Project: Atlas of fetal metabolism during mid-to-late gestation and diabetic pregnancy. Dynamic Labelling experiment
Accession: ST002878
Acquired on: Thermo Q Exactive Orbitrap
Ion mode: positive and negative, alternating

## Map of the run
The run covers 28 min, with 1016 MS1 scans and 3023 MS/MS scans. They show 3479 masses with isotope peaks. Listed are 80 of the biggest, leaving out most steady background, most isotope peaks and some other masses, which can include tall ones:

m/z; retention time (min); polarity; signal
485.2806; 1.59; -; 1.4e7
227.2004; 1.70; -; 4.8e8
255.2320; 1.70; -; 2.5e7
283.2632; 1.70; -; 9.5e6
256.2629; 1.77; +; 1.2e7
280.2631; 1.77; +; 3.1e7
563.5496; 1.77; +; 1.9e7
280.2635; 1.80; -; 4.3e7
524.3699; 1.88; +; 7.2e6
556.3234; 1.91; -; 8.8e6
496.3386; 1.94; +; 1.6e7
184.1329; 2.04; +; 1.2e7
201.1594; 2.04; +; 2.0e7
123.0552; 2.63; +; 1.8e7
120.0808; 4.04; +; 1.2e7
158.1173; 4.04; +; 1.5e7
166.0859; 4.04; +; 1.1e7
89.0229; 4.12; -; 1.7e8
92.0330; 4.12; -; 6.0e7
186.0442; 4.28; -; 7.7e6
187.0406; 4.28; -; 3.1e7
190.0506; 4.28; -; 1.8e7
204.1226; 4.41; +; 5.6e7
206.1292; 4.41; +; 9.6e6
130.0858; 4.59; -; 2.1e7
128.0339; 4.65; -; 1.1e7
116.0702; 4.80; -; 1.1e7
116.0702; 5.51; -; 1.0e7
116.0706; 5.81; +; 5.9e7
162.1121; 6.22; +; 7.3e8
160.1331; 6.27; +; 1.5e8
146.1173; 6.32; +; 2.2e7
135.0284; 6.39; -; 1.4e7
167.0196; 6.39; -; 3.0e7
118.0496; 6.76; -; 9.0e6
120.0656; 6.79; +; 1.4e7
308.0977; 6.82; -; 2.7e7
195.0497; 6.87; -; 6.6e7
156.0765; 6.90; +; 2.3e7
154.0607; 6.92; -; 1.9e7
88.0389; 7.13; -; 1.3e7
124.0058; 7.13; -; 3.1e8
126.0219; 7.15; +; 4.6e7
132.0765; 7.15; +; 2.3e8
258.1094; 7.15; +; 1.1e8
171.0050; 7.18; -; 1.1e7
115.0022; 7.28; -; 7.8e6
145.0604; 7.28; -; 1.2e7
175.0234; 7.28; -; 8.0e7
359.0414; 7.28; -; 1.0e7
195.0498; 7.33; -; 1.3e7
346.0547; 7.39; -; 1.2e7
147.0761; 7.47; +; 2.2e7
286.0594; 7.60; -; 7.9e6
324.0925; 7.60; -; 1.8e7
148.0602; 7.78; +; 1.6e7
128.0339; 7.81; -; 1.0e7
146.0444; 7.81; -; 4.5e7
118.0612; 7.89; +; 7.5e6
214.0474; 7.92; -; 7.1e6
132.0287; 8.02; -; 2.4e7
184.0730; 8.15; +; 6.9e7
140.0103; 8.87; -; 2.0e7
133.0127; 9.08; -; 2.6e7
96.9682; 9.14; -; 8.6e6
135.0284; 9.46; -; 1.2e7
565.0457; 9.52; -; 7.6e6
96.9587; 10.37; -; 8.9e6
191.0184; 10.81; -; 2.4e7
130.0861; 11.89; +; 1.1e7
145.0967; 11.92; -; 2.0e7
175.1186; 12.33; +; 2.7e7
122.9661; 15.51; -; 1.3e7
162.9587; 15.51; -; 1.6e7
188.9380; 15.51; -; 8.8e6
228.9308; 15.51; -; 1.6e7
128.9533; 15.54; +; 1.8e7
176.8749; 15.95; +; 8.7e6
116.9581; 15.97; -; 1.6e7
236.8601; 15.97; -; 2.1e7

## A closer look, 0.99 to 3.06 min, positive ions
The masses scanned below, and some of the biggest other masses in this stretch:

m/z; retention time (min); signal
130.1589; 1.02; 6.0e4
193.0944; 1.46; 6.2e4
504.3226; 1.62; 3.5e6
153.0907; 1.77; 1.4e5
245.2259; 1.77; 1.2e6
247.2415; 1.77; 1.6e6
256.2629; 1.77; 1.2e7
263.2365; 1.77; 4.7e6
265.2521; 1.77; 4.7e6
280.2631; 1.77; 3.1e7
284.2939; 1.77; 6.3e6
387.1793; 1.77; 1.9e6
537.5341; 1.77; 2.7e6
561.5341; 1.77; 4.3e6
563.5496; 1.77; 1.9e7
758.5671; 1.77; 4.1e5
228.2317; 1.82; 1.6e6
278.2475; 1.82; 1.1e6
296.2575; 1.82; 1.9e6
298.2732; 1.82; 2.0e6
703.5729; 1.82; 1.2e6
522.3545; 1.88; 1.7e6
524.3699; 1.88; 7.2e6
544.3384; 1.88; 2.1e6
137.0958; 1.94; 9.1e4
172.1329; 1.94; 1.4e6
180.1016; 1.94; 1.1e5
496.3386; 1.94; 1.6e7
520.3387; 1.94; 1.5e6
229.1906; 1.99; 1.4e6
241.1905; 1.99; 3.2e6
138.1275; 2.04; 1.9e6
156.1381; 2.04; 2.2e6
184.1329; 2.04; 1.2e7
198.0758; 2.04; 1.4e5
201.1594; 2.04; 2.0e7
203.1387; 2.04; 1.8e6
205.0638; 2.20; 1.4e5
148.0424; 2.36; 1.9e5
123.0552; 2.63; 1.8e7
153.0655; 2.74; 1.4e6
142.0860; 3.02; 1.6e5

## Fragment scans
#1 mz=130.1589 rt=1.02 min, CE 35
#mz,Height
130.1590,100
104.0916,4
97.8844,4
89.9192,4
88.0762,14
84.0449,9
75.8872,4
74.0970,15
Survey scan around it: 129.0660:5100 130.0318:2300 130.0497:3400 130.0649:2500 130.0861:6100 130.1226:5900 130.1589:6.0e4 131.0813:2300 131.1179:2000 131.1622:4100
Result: Composition C8H20N+; not identified further.

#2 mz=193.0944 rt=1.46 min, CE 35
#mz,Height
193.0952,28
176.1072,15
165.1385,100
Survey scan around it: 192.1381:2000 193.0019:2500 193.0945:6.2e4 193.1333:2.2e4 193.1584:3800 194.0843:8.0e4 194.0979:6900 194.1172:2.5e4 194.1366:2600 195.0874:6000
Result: Best ion formula, uncertain: C8H14N2NaO2+. This ion alone may not settle the call.

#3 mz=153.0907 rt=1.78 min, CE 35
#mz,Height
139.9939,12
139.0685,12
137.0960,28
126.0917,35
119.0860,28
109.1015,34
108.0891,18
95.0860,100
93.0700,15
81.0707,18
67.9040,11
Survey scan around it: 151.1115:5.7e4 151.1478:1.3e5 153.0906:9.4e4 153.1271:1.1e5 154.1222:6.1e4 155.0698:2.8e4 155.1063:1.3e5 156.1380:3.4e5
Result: Composition C9H13O2+; not identified further.
Peaks: 81.0707 C6H9+ | 93.0700 C7H9+ | 95.0860 C7H11+ | 109.1015 C8H13+

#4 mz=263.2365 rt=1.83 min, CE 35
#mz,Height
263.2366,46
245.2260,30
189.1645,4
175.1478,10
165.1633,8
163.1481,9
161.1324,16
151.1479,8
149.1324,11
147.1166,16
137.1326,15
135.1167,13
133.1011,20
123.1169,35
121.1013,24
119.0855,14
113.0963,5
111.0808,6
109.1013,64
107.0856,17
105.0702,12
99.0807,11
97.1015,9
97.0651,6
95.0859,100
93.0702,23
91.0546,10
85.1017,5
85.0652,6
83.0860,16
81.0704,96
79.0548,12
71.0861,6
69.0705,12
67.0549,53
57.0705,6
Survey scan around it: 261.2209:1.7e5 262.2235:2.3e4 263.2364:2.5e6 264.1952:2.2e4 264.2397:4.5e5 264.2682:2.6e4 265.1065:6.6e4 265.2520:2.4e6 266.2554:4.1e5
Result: Composition C18H31O+; not identified further. Class: Fatty Acyls.
Peaks: 57.0705 C4H9+ | 67.0549 C5H7+ | 69.0705 C5H9+ | 71.0861 C5H11+ | 79.0548 C6H7+ | 81.0704 C6H9+ | 83.0860 C6H11+ | 85.0652 C5H9O+ | 85.1017 C6H13+ | 91.0546 C7H7+ | 93.0702 C7H9+ | 95.0859 C7H11+ | 97.0651 C6H9O+ | 97.1015 C7H13+ | 99.0807 C6H11O+ | 105.0702 C8H9+ | 107.0856 C8H11+ | 109.1013 C8H13+ | 111.0808 C7H11O+ | 113.0963 C7H13O+ | 119.0855 C9H11+ | 121.1013 C9H13+ | 123.1169 C9H15+ | 133.1011 C10H13+ | 135.1167 C10H15+ | 137.1326 C10H17+ | 147.1166 C11H15+ | 149.1324 C11H17+ | 151.1479 C11H19+ | 161.1324 C12H17+ | 163.1481 C12H19+ | 165.1633 C12H21+ | 175.1478 C13H19+ | 189.1645 C14H21+ | 245.2260 C18H29+ | 263.2366 C18H31O+ (precursor)

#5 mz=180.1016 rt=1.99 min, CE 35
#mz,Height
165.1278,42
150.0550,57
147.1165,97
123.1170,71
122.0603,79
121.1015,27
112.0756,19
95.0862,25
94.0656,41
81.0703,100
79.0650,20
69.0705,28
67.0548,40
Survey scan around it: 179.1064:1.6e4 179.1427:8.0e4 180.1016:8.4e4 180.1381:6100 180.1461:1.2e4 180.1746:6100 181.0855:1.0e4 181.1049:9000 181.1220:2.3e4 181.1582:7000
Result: Composition C10H14NO2+; not identified further.
Peaks: 67.0548 C5H7+ | 69.0705 C5H9+ | 81.0703 C6H9+ | 94.0656 C6H8N+ | 95.0862 C7H11+ | 112.0756 C6H10NO+ | 121.1015 C9H13+ | 122.0603 C7H8NO+ | 150.0550 C8H8NO2+

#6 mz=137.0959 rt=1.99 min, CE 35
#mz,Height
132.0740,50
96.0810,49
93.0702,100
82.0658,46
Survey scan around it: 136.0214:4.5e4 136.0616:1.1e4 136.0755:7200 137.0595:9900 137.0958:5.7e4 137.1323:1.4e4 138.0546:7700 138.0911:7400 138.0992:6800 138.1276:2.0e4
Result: Composition C9H13O+; not identified further. Much of the strong signal is not assigned to this ion.

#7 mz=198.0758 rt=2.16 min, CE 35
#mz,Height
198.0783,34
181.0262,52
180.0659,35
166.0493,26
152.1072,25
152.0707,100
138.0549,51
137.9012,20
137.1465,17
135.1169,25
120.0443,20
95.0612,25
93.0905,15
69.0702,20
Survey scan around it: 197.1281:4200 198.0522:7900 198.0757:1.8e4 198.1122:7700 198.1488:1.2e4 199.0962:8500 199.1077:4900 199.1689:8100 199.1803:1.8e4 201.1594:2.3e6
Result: Composition C9H12NO4+; not identified further.
Peaks: 69.0702 C5H9+ | 120.0443 C7H6NO+ | 138.0549 C7H8NO2+ | 152.0707 C8H10NO2+ | 166.0493 C8H8NO3+ | 180.0659 C9H10NO3+ | 198.0783 C9H12NO4+ (precursor)

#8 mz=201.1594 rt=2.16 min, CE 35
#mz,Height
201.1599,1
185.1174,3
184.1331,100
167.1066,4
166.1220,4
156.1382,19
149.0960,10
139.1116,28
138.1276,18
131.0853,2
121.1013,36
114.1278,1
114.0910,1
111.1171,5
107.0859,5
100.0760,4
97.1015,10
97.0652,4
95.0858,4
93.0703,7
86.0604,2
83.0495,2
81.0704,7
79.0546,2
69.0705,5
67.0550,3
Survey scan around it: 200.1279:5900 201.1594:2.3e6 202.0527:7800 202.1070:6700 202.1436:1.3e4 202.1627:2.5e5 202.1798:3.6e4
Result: [M+H]+ of C10H20N2O2; best candidate, uncertain: decanediamide, NC(=O)CCCCCCCCC(N)=O. Class: Fatty Acyls.
Peaks: 69.0705 C5H9+ | 81.0704 C6H9+ | 93.0703 C7H9+ | 97.0652 C6H9O+ | 97.1015 C7H13+ | 107.0859 C8H11+ | 111.1171 C8H15+ | 121.1013 C9H13+ | 138.1276 C9H16N+ | 139.1116 C9H15O+ | 156.1382 C9H18NO+ | 166.1220 C10H16NO+ | 184.1331 C10H18NO2+ | 201.1599 C10H21N2O2+ (precursor)
Chance of each structure for C10H20N2O2 [M+H]+: 63% decanediamide, NC(=O)CCCCCCCCC(N)=O | 3% 2-methylnonanediamide, CC(CCCCCCC(N)=O)C(N)=O | 34% none of these

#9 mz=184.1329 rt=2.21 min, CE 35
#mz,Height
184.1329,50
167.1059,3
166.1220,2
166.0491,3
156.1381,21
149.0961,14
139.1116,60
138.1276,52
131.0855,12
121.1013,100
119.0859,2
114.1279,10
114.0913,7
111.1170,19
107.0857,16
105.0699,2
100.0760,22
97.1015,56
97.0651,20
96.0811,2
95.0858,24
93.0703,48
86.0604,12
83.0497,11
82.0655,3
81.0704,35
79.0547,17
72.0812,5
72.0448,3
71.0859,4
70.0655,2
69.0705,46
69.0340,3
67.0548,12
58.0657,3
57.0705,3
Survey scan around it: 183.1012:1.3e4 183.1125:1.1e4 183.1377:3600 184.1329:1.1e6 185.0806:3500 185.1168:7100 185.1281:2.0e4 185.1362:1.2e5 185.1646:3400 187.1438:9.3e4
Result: Comes out with scan 8, and the two masses fit one molecule, C10H20N2O2, as [M+H]+ there and [M+H-NH3]+ here. So this ion is probably C10H18NO2+.
Peaks: 67.0548 C5H7+ | 69.0705 C5H9+ | 71.0859 C5H11+ | 72.0812 C4H10N+ | 79.0547 C6H7+ | 81.0704 C6H9+ | 83.0497 C5H7O+ | 86.0604 C4H8NO+ | 93.0703 C7H9+ | 95.0858 C7H11+ | 97.0651 C6H9O+ | 97.1015 C7H13+ | 100.0760 C5H10NO+ | 107.0857 C8H11+ | 111.1170 C8H15+ | 114.0913 C6H12NO+ | 114.1279 C7H16N+ | 121.1013 C9H13+ | 131.0855 C10H11+ | 138.1276 C9H16N+ | 139.1116 C9H15O+ | 149.0961 C10H13O+ | 156.1381 C9H18NO+ | 184.1329 C10H18NO2+ (precursor)

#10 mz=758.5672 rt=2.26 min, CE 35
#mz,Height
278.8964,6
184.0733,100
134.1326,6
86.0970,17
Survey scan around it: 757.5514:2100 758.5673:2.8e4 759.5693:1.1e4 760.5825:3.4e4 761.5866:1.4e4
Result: Ion C42H81NO8P+, likely [M+H]+ of C42H80NO8P; structure open. Class: Glycerophospholipids.
Peaks: 86.0970 C5H12N+ | 184.0733 C5H15NO4P+

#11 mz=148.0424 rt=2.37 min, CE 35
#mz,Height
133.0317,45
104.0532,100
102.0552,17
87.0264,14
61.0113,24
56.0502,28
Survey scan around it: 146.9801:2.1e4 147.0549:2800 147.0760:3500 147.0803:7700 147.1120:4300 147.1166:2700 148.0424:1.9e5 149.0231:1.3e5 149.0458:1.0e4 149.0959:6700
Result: Best ion formula, uncertain: C5H10NO2S+.
Peaks: 56.0502 C3H6N+ | 61.0113 C2H5S+ | 87.0264 C4H7S+ | 102.0552 C4H8NO2+ | 104.0532 C4H10NS+

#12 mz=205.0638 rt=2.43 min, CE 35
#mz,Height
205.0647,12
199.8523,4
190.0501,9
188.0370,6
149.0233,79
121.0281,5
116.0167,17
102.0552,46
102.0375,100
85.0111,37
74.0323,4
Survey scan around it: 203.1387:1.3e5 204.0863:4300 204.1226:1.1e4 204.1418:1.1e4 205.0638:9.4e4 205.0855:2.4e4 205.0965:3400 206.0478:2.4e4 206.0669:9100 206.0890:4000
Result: Ion C7H13N2O3S+, likely [M+H]+ of C7H12N2O3S; structure open. Class: Carboxylic acids and derivatives.
Peaks: 85.0111 C4H5S+ | 102.0375 C4H8NS+ | 102.0552 C4H8NO2+ | 116.0167 C4H6NOS+ | 121.0281 C7H5O2+ | 188.0370 C7H10NO3S+ | 205.0647 C7H13N2O3S+ (precursor)
Chance of each structure for C7H12N2O3S [M+H]+: 30% 2-[(2-methyl-1,3-thiazolidine-4-carbonyl)amino]acetic acid, CC1NC(C(=O)NCC(=O)O)CS1 | 70% none of these

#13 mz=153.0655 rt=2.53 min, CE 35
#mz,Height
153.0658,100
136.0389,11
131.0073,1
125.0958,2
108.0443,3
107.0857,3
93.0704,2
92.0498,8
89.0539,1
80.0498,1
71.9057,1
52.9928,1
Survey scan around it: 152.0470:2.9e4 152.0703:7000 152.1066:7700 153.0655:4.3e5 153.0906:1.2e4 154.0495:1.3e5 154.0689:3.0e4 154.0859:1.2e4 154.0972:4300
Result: Ion C7H9N2O2+, likely [M+H]+ of C7H8N2O2; structure open. Class: Pyridines and derivatives.
Peaks: 80.0498 C5H6N+ | 92.0498 C6H6N+ | 108.0443 C6H6NO+ | 136.0389 C7H6NO2+ | 153.0658 C7H9N2O2+ (precursor)
Chance of each structure for C7H8N2O2 [M+H]+: 43% N1-Methyl-4-pyridone-3-carboxamide, Cn1ccc(=O)c(C(N)=O)c1 | 9% 5-methyl-4-oxo-3H-pyridine-3-carboxamide, CC1=CN=CC(C(N)=O)C1=O | 4% 3-Amino-4-hydroxybenzamide, NC(=O)c1ccc(O)c(N)c1 | 3% 6-methyl-4-oxo-1H-pyridine-3-carboxamide, Cc1cc(=O)c(C(N)=O)c[nH]1 | 3% 5-amino-2-hydroxybenzamide, NC(=O)c1cc(N)ccc1O | 38% none of these

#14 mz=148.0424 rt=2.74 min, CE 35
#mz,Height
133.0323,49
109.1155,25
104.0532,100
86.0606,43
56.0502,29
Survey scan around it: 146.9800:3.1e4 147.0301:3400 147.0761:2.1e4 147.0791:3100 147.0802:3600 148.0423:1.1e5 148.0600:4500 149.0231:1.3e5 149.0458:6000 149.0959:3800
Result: Composition C5H10NO2S+; not identified further.
Peaks: 56.0502 C3H6N+ | 86.0606 C4H8NO+ | 104.0532 C4H10NS+

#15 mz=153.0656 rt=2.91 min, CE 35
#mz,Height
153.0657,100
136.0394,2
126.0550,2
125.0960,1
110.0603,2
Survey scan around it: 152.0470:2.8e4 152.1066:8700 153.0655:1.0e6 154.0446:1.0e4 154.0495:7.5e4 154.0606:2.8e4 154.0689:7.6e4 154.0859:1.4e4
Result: Ion C7H9N2O2+, likely [M+H]+ of C7H8N2O2; structure open. Class: Pyridines and derivatives.
Peaks: 110.0603 C6H8NO+ | 126.0550 C6H8NO2+ | 136.0394 C7H6NO2+ | 153.0657 C7H9N2O2+ (precursor)
Chance of each structure: 48% N1-Methyl-2-pyridone-5-carboxamide, Cn1cc(C(N)=O)ccc1=O as [M+H]+ | 5% 5-hydroxy-1-methylpyridin-1-ium-3-carboxamide, C[n+]1cc(O)cc(C(N)=O)c1 as [M]+ | 47% none of these

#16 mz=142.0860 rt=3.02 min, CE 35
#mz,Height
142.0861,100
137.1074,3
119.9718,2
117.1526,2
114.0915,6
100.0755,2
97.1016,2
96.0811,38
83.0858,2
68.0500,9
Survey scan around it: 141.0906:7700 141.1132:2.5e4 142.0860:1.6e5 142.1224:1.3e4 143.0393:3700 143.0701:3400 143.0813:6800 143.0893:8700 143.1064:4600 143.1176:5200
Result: Composition C7H12NO2+; not identified further. Class: Carboxylic acids and derivatives.
Peaks: 68.0500 C4H6N+ | 83.0858 C6H11+ | 96.0811 C6H10N+ | 100.0755 C5H10NO+ | 114.0915 C6H12NO+ | 142.0861 C7H12NO2+ (precursor)

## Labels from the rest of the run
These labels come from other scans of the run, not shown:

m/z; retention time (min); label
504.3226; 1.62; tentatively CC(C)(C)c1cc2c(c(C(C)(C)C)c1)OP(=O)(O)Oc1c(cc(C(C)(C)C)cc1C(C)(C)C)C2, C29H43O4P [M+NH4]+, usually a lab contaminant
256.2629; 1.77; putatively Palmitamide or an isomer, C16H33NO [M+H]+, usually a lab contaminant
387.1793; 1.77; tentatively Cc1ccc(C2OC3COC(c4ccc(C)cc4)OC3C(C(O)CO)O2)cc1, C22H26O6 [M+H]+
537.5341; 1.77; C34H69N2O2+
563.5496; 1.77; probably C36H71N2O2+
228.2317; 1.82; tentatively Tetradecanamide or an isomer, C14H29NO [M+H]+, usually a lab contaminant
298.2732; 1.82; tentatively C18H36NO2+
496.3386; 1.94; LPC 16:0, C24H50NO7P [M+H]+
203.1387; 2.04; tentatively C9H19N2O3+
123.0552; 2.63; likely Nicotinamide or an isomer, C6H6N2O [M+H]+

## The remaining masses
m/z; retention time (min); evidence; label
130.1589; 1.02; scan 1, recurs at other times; probably C8H20N+ (perhaps background, or a peak's tail)
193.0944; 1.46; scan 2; tentatively C8H14N2NaO2+
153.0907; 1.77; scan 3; C9H13O2+
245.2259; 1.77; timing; probably [M+H-H2O]+ of the molecule that gives 263.2365 (C18H30O)
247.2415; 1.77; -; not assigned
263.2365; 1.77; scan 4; C18H31O+, which with 280.2631 and 245.2259 fits [M+H]+ of C18H30O
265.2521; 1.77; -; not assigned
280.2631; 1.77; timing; probably [M+NH4]+ of the molecule that gives 263.2365 (C18H30O)
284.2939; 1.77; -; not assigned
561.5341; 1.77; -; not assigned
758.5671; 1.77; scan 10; probably C42H80NO8P [M+H]+
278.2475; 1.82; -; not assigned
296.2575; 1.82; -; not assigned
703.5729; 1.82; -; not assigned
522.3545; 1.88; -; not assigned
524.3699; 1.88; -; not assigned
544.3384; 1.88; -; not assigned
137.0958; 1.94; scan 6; probably C9H13O+ (the spectrum may be mixed)
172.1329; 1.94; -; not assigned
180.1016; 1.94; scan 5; C10H14NO2+
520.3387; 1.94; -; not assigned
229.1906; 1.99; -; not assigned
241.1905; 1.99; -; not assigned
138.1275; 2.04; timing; probably an in-source fragment of the molecule that gives 201.1594 (tentatively decanediamide)
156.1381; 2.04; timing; probably an in-source fragment of the molecule that gives 201.1594 (tentatively decanediamide)
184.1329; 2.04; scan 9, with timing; probably [M+H-NH3]+ of the molecule that gives 201.1594 (tentatively decanediamide)
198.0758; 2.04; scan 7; C9H12NO4+
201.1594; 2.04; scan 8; tentatively decanediamide, C10H20N2O2 [M+H]+
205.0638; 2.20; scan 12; probably C7H12N2O3S [M+H]+
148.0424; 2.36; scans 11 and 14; tentatively C5H10NO2S+
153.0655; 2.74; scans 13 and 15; probably C7H8N2O2 [M+H]+
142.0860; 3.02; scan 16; C7H12NO2+

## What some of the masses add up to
- At 1.77 min, 3 masses probably come from one molecule, C18H30O: 263.2365 [M+H]+, 280.2631 [M+NH4]+ and 245.2259 [M+H-H2O]+.
- At 2.04 min, 4 masses probably come from one molecule, tentatively decanediamide (C10H20N2O2): 201.1594 [M+H]+, 184.1329 [M+H-NH3]+, 138.1275 fragment and 156.1381 fragment.